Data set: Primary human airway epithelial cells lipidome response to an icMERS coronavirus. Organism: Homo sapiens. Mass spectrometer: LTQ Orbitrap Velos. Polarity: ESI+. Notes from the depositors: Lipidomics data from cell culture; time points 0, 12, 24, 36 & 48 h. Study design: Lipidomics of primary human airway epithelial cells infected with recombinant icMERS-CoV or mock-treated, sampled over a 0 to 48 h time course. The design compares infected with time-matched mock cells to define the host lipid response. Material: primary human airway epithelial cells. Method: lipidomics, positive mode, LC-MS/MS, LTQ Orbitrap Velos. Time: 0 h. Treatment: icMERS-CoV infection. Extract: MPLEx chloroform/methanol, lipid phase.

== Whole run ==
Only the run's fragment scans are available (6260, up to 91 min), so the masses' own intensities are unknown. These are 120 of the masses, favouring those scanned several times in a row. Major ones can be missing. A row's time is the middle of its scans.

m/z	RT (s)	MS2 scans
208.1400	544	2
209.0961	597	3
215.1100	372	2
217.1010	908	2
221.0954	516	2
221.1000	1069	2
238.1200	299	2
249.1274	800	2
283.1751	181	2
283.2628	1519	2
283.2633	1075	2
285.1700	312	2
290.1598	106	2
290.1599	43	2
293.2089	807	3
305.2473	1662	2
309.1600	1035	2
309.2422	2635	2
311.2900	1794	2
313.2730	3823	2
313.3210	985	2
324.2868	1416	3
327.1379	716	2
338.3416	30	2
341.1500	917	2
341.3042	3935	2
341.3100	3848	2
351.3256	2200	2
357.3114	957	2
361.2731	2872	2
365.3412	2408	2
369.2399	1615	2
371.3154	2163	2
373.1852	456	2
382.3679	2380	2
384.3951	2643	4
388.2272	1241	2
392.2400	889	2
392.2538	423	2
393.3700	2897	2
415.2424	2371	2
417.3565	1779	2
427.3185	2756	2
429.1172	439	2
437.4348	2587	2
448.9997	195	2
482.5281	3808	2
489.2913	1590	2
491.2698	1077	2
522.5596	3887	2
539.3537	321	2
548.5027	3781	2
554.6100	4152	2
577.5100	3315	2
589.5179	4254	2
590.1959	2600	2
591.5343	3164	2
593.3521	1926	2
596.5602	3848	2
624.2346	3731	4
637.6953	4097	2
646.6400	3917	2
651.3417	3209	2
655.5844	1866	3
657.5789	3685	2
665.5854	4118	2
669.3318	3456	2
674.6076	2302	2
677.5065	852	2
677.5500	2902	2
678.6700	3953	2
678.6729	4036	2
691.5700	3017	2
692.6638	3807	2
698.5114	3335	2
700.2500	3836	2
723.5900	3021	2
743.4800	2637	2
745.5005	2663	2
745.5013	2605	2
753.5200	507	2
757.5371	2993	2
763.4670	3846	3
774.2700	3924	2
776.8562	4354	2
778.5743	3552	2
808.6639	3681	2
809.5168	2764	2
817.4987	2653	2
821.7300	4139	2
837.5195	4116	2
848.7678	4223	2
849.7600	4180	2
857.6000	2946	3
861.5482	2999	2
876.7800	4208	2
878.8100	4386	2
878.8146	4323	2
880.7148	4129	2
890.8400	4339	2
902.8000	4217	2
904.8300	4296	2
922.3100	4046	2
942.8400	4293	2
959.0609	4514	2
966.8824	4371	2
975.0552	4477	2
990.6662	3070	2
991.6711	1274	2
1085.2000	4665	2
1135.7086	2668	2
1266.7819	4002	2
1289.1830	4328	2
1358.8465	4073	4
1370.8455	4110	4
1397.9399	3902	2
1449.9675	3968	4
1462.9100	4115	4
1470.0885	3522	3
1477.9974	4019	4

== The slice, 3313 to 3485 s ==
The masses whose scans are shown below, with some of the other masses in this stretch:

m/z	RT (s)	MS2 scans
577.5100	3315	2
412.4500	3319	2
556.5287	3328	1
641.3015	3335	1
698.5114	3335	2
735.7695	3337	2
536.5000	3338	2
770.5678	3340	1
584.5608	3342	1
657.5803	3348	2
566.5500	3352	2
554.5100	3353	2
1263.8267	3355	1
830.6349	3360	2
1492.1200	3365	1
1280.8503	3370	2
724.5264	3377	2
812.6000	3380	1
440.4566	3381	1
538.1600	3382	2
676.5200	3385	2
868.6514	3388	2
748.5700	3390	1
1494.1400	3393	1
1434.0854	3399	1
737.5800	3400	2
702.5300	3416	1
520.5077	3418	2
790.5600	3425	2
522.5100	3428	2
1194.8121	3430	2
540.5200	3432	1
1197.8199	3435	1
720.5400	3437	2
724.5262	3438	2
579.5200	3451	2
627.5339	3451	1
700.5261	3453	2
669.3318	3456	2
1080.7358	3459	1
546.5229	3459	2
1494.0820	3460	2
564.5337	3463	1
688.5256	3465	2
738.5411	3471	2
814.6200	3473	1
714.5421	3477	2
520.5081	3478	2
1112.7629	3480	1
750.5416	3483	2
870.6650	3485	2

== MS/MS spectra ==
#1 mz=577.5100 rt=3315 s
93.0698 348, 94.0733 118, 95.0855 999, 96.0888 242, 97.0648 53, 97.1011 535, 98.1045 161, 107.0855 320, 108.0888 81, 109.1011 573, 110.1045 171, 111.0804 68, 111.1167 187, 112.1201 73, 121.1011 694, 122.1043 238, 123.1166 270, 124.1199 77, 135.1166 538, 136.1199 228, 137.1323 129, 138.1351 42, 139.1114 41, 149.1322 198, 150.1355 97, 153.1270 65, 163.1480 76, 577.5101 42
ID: Low-mass fragments fit 163.1480 C12H19+, 149.1322 C11H17+, 137.1323 C10H17+, 135.1166 C10H15+, 123.1166 C9H15+, 121.1011 C9H13+, 111.1167 C8H15+, 109.1011 C8H13+, 107.0855 C8H11+, 97.1011 C7H13+, 95.0855 C7H11+, 93.0698 C7H9+.

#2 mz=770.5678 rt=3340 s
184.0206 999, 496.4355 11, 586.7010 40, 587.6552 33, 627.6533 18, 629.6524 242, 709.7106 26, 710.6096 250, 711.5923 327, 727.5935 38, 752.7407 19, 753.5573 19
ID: Tentative composition C43H81NO8P+.

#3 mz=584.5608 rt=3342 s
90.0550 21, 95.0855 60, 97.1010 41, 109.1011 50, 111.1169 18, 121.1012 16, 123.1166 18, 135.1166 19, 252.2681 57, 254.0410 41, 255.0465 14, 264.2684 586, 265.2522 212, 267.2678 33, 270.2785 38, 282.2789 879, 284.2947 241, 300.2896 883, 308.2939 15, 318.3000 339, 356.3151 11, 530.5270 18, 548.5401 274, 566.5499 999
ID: C36H74NO4+; most likely C36H73NO4 as [M+H]+. No structure assigned. Confidence 1.00. Class: Sphingolipids.
Annotated peaks: 95.0855 C7H11+; 97.1010 C7H13+; 109.1011 C8H13+; 252.2681 C17H34N+; 264.2684 C18H34N+; 265.2522 C18H33O+; 282.2789 C18H36NO+; 284.2947 C18H38NO+; 300.2896 C18H38NO2+; 318.3000 C18H40NO3+; 548.5401 C36H70NO2+; 566.5499 C36H72NO3+

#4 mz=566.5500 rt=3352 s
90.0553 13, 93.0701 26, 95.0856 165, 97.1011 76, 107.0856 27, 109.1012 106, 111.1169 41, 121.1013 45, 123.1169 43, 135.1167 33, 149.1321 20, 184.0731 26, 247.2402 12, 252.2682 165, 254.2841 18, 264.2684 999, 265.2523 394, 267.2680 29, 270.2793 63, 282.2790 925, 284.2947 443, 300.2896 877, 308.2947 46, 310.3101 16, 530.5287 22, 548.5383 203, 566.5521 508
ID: ceramide; Cer 18:1;O2/18:0; C36H71NO3; [M+H]+. Double-bond positions are not determined.
Annotated peaks: 95.0856 C7H11+; 97.1011 C7H13+; 109.1012 C8H13+; 111.1169 C8H15+; 121.1013 C9H13+; 123.1169 C9H15+; 252.2682 C17H34N+; 264.2684 C18H34N+; 265.2523 C18H33O+; 270.2793 C17H36NO+; 282.2790 C18H36NO+; 284.2947 C18H38NO+; 300.2896 C18H38NO2+; 308.2947 C20H38NO+; 548.5383 C36H70NO2+; 566.5521 C36H72NO3+ (precursor)

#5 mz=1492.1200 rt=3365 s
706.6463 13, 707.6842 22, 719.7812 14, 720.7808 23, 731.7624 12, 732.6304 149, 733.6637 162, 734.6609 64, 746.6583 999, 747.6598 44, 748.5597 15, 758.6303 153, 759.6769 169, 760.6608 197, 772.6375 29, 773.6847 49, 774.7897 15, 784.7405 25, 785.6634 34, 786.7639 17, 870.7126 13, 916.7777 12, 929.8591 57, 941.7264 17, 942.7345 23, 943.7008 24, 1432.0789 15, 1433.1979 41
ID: Tentative composition C82H161N2O16P2+. This ion alone may not settle the call. Some main peaks are unassigned, so the spectrum may be mixed.

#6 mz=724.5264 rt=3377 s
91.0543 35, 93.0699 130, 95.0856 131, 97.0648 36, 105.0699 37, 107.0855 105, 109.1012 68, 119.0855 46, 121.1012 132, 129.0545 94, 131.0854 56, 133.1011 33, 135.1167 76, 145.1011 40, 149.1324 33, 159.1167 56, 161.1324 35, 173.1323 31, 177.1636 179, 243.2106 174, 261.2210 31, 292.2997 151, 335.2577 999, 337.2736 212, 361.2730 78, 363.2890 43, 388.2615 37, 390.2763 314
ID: Ion formula C41H75NO7P+; adduct and structure open. Confidence 0.99. Class: Glycerophospholipids.
Annotated peaks: 93.0699 C7H9+; 95.0856 C7H11+; 107.0855 C8H11+; 109.1012 C8H13+; 119.0855 C9H11+; 121.1012 C9H13+; 129.0545 C6H9O3+; 131.0854 C10H11+; 135.1167 C10H15+; 159.1167 C12H15+; 177.1636 C13H21+; 243.2106 C18H27+; 292.2997 C20H38N+; 335.2577 C21H35O3+; 337.2736 C21H37O3+; 361.2730 C23H37O3+; 363.2890 C23H39O3+

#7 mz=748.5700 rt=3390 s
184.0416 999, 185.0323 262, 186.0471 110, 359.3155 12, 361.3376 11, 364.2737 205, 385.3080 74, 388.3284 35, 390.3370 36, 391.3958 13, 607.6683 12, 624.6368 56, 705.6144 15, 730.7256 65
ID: Tentative composition C44H78NO8+. This scan alone may not settle the call. Some main peaks are unassigned, so the spectrum may be mixed.

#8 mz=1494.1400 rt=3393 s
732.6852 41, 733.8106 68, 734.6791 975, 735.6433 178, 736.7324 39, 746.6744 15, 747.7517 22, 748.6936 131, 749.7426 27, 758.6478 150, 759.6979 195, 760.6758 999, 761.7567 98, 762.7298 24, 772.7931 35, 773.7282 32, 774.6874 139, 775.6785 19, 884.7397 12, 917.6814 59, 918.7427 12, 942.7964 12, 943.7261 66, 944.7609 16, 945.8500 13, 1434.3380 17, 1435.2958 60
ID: Tentative composition C80H164N2NaO16P2+. This ion alone may not settle the call. Some main peaks are unassigned, so the spectrum may be mixed.

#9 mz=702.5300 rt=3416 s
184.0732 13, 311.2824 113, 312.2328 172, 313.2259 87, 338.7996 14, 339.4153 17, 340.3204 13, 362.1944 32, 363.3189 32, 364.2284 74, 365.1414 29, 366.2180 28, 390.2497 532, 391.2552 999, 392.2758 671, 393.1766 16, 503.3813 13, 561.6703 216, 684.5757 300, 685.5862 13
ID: Ranked ion formulas (unconfirmed): C42H72NO7+ 0.25.

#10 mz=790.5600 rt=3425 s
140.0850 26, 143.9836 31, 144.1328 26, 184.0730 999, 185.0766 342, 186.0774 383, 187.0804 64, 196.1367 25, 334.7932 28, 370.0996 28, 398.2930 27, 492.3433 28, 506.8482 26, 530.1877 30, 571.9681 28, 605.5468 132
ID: C42H81NO10P+; most likely C42H80NO10P as [M+H]+. No structure assigned. This scan alone may not settle the call. Confidence 0.86.
Annotated peaks: 184.0730 C5H15NO4P+; 605.5468 C39H73O4+

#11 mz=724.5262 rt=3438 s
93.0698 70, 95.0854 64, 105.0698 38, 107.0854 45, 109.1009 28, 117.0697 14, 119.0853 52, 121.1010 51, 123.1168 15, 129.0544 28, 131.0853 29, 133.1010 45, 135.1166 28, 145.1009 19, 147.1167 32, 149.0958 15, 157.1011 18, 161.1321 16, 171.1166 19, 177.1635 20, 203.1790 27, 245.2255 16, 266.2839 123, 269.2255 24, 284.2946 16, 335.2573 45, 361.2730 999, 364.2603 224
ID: Ion formula C41H75NO7P+; adduct and structure open. Confidence 1.00. Class: Glycerophospholipids.
Annotated peaks: 93.0698 C7H9+; 95.0854 C7H11+; 107.0854 C8H11+; 119.0853 C9H11+; 121.1010 C9H13+; 133.1010 C10H13+; 266.2839 C18H36N+; 335.2573 C21H35O3+; 361.2730 C23H37O3+; 364.2603 C18H39NO4P+

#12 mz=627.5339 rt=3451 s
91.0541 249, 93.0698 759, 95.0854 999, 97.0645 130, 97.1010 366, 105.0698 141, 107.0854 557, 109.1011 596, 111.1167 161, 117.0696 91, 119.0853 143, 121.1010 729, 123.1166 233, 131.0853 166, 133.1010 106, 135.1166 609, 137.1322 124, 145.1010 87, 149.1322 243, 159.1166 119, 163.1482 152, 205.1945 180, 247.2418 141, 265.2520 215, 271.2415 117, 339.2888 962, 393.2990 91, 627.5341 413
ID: C41H71O4+; most likely C41H72O5 as [M+H-H2O]+. No structure assigned. Confidence 0.96.
Annotated peaks: 91.0541 C7H7+; 93.0698 C7H9+; 95.0854 C7H11+; 97.0645 C6H9O+; 97.1010 C7H13+; 105.0698 C8H9+; 107.0854 C8H11+; 109.1011 C8H13+; 111.1167 C8H15+; 117.0696 C9H9+; 119.0853 C9H11+; 121.1010 C9H13+; 123.1166 C9H15+; 131.0853 C10H11+; 133.1010 C10H13+; 135.1166 C10H15+; 137.1322 C10H17+; 145.1010 C11H13+; 149.1322 C11H17+; 159.1166 C12H15+; 163.1482 C12H19+; 205.1945 C15H25+; 247.2418 C18H31+; 265.2520 C18H33O+; 271.2415 C20H31+; 339.2888 C21H39O3+; 393.2990 C24H41O4+; 627.5341 C41H71O4+ (precursor)

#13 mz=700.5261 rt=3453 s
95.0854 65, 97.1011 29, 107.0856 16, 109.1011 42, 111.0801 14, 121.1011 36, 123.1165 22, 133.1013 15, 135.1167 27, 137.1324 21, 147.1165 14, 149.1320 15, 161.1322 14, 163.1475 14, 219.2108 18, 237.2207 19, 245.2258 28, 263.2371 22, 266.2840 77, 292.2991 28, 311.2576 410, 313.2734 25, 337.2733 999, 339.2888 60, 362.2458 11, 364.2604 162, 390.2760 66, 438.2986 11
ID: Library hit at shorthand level: PE O-34:3 | C39H74NO7P | [M+H]+. Sum composition; the individual chains are not resolved. Belongs to ether phosphatidylethanolamine.
Annotated peaks: 95.0854 C7H11+; 97.1011 C7H13+; 107.0856 C8H11+; 109.1011 C8H13+; 121.1011 C9H13+; 123.1165 C9H15+; 133.1013 C10H13+; 135.1167 C10H15+; 137.1324 C10H17+; 147.1165 C11H15+; 149.1320 C11H17+; 161.1322 C12H17+; 163.1475 C12H19+; 245.2258 C18H29+; 263.2371 C18H31O+; 266.2840 C18H36N+; 311.2576 C19H35O3+; 313.2734 C19H37O3+; 337.2733 C21H37O3+; 339.2888 C21H39O3+; 364.2604 C18H39NO4P+; 438.2986 C21H45NO6P+

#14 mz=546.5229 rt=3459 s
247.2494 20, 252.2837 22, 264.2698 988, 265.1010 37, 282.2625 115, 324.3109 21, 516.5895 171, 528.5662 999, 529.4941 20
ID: Ion formula C36H68NO2+; adduct and structure open. This scan alone may not settle the call. Some main peaks are unassigned, so the spectrum may be mixed.

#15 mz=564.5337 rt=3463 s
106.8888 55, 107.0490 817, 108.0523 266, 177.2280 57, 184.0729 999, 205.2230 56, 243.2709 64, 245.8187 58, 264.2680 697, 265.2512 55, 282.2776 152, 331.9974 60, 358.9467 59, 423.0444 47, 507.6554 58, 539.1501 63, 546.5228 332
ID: ceramide; Cer 18:1;O2/18:1; C36H69NO3; [M+H]+. Double-bond positions are not determined.
Annotated peaks: 107.0490 C7H7O+; 264.2680 C18H34N+; 265.2512 C18H33O+; 282.2776 C18H36NO+; 546.5228 C36H68NO2+

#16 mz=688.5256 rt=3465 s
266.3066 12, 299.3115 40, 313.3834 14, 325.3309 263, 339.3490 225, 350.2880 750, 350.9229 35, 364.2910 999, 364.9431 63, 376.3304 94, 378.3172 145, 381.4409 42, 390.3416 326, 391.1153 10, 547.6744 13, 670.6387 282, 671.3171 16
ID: C38H75NO7P+; most likely C38H74NO7P as [M+H]+. No structure assigned. Confidence 0.93. Class: Glycerophospholipids. This scan alone may not settle the call.
Annotated peaks: 378.3172 C27H40N+

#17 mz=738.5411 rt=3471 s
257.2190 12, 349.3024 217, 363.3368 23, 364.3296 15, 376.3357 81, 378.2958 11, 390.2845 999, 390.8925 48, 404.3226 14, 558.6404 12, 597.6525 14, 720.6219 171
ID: Ion formula C42H77NO7P+; adduct and structure open. This scan alone may not settle the call.

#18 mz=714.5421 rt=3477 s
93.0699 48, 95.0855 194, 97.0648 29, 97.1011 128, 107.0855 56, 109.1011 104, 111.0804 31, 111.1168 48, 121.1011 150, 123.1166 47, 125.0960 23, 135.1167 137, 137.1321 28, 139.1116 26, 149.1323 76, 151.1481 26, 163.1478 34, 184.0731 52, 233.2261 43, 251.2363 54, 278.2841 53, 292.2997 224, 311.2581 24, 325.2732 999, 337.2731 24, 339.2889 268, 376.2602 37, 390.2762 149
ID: C40H77NO7P+; most likely C40H76NO7P as [M+H]+. No structure assigned. Confidence 0.99.
Annotated peaks: 93.0699 C7H9+; 95.0855 C7H11+; 97.1011 C7H13+; 107.0855 C8H11+; 109.1011 C8H13+; 111.1168 C8H15+; 121.1011 C9H13+; 123.1166 C9H15+; 135.1167 C10H15+; 149.1323 C11H17+; 184.0731 C5H15NO4P+; 233.2261 C17H29+; 251.2363 C17H31O+; 278.2841 C19H36N+; 292.2997 C20H38N+; 325.2732 C20H37O3+; 339.2889 C21H39O3+

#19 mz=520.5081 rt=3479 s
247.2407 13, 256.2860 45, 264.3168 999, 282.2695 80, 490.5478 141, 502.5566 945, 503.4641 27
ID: Ion formula C34H66NO2+; adduct and structure open. This scan alone may not settle the call. Some main peaks are unassigned, so the spectrum may be mixed.

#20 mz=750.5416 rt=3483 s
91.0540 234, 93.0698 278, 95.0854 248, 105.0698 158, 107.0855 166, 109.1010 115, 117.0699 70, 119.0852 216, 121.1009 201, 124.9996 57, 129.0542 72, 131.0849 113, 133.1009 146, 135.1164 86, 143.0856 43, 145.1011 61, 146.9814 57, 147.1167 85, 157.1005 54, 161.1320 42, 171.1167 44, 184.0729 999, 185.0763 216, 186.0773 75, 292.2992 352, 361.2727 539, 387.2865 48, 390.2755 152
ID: Ion formula C43H77NO7P+; adduct and structure open. Confidence 0.95. Class: Glycerophospholipids.
Annotated peaks: 91.0540 C7H7+; 93.0698 C7H9+; 95.0854 C7H11+; 105.0698 C8H9+; 107.0855 C8H11+; 109.1010 C8H13+; 117.0699 C9H9+; 119.0852 C9H11+; 121.1009 C9H13+; 124.9996 C2H6O4P+; 129.0542 C6H9O3+; 131.0849 C10H11+; 133.1009 C10H13+; 135.1164 C10H15+; 143.0856 C11H11+; 145.1011 C11H13+; 147.1167 C11H15+; 157.1005 C12H13+; 161.1320 C12H17+; 171.1167 C13H15+; 184.0729 C5H15NO4P+; 292.2992 C20H38N+; 361.2727 C23H37O3+; 387.2865 C25H39O3+; 390.2755 C20H41NO4P+

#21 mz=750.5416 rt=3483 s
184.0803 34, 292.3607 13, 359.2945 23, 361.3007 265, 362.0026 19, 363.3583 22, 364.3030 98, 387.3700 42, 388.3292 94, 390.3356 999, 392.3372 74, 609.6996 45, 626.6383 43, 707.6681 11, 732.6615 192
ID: A weak lead: PE 38:4, C43H78NO8P, [M+H-H2O]+. Confidence 0.70.
Annotated peaks: 390.3356 C25H44NO2+

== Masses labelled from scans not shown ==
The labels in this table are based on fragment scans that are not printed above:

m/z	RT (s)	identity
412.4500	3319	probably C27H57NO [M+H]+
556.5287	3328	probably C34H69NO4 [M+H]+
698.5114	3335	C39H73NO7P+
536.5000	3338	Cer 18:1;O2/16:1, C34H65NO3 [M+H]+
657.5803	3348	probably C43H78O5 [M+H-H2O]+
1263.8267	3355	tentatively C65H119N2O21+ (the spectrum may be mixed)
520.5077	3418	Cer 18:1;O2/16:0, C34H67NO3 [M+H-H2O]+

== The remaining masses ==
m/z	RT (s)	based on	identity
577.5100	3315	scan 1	not assigned
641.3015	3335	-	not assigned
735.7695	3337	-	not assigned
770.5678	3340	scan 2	tentatively C43H81NO8P+
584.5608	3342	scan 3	probably C36H73NO4 [M+H]+
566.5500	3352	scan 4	Cer 18:1;O2/18:0, C36H71NO3 [M+H]+
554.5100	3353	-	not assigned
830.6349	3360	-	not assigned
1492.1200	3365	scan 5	tentatively C82H161N2O16P2+ (the spectrum may be mixed)
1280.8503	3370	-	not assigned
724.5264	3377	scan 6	C41H75NO7P+
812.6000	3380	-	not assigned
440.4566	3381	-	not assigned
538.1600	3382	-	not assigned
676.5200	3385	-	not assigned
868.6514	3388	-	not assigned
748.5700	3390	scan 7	tentatively C44H78NO8+ (the spectrum may be mixed)
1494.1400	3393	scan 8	tentatively C80H164N2NaO16P2+ (the spectrum may be mixed)
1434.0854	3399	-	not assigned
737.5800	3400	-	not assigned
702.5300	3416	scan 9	not assigned
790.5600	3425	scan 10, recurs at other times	probably C42H80NO10P [M+H]+ (perhaps background, or a peak's tail)
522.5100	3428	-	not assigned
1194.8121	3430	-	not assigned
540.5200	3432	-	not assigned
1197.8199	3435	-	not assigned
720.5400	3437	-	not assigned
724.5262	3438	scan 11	C41H75NO7P+
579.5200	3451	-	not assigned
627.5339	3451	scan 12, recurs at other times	probably C41H72O5 [M+H-H2O]+ (perhaps background, or a peak's tail)
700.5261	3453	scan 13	putatively PE O-34:3, C39H74NO7P [M+H]+
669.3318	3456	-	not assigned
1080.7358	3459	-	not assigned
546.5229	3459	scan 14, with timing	probably [M+H-H2O]+ of the molecule that gives 564.5337 (Cer 18:1;O2/18:1)
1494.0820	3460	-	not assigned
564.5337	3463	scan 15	Cer 18:1;O2/18:1, C36H69NO3 [M+H]+
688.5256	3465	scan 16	probably C38H74NO7P [M+H]+
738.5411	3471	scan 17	probably C42H77NO7P+
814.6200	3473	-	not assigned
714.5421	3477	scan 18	probably C40H76NO7P [M+H]+
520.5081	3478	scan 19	probably C34H66NO2+ (the spectrum may be mixed)
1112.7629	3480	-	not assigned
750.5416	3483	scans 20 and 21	tentatively PE 38:4, C43H78NO8P [M+H-H2O]+
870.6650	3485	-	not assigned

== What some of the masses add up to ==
- At 3463 s, 2 masses probably come from one molecule, Cer 18:1;O2/18:1 (C36H69NO3): 564.5337 [M+H]+ and 546.5229 [M+H-H2O]+.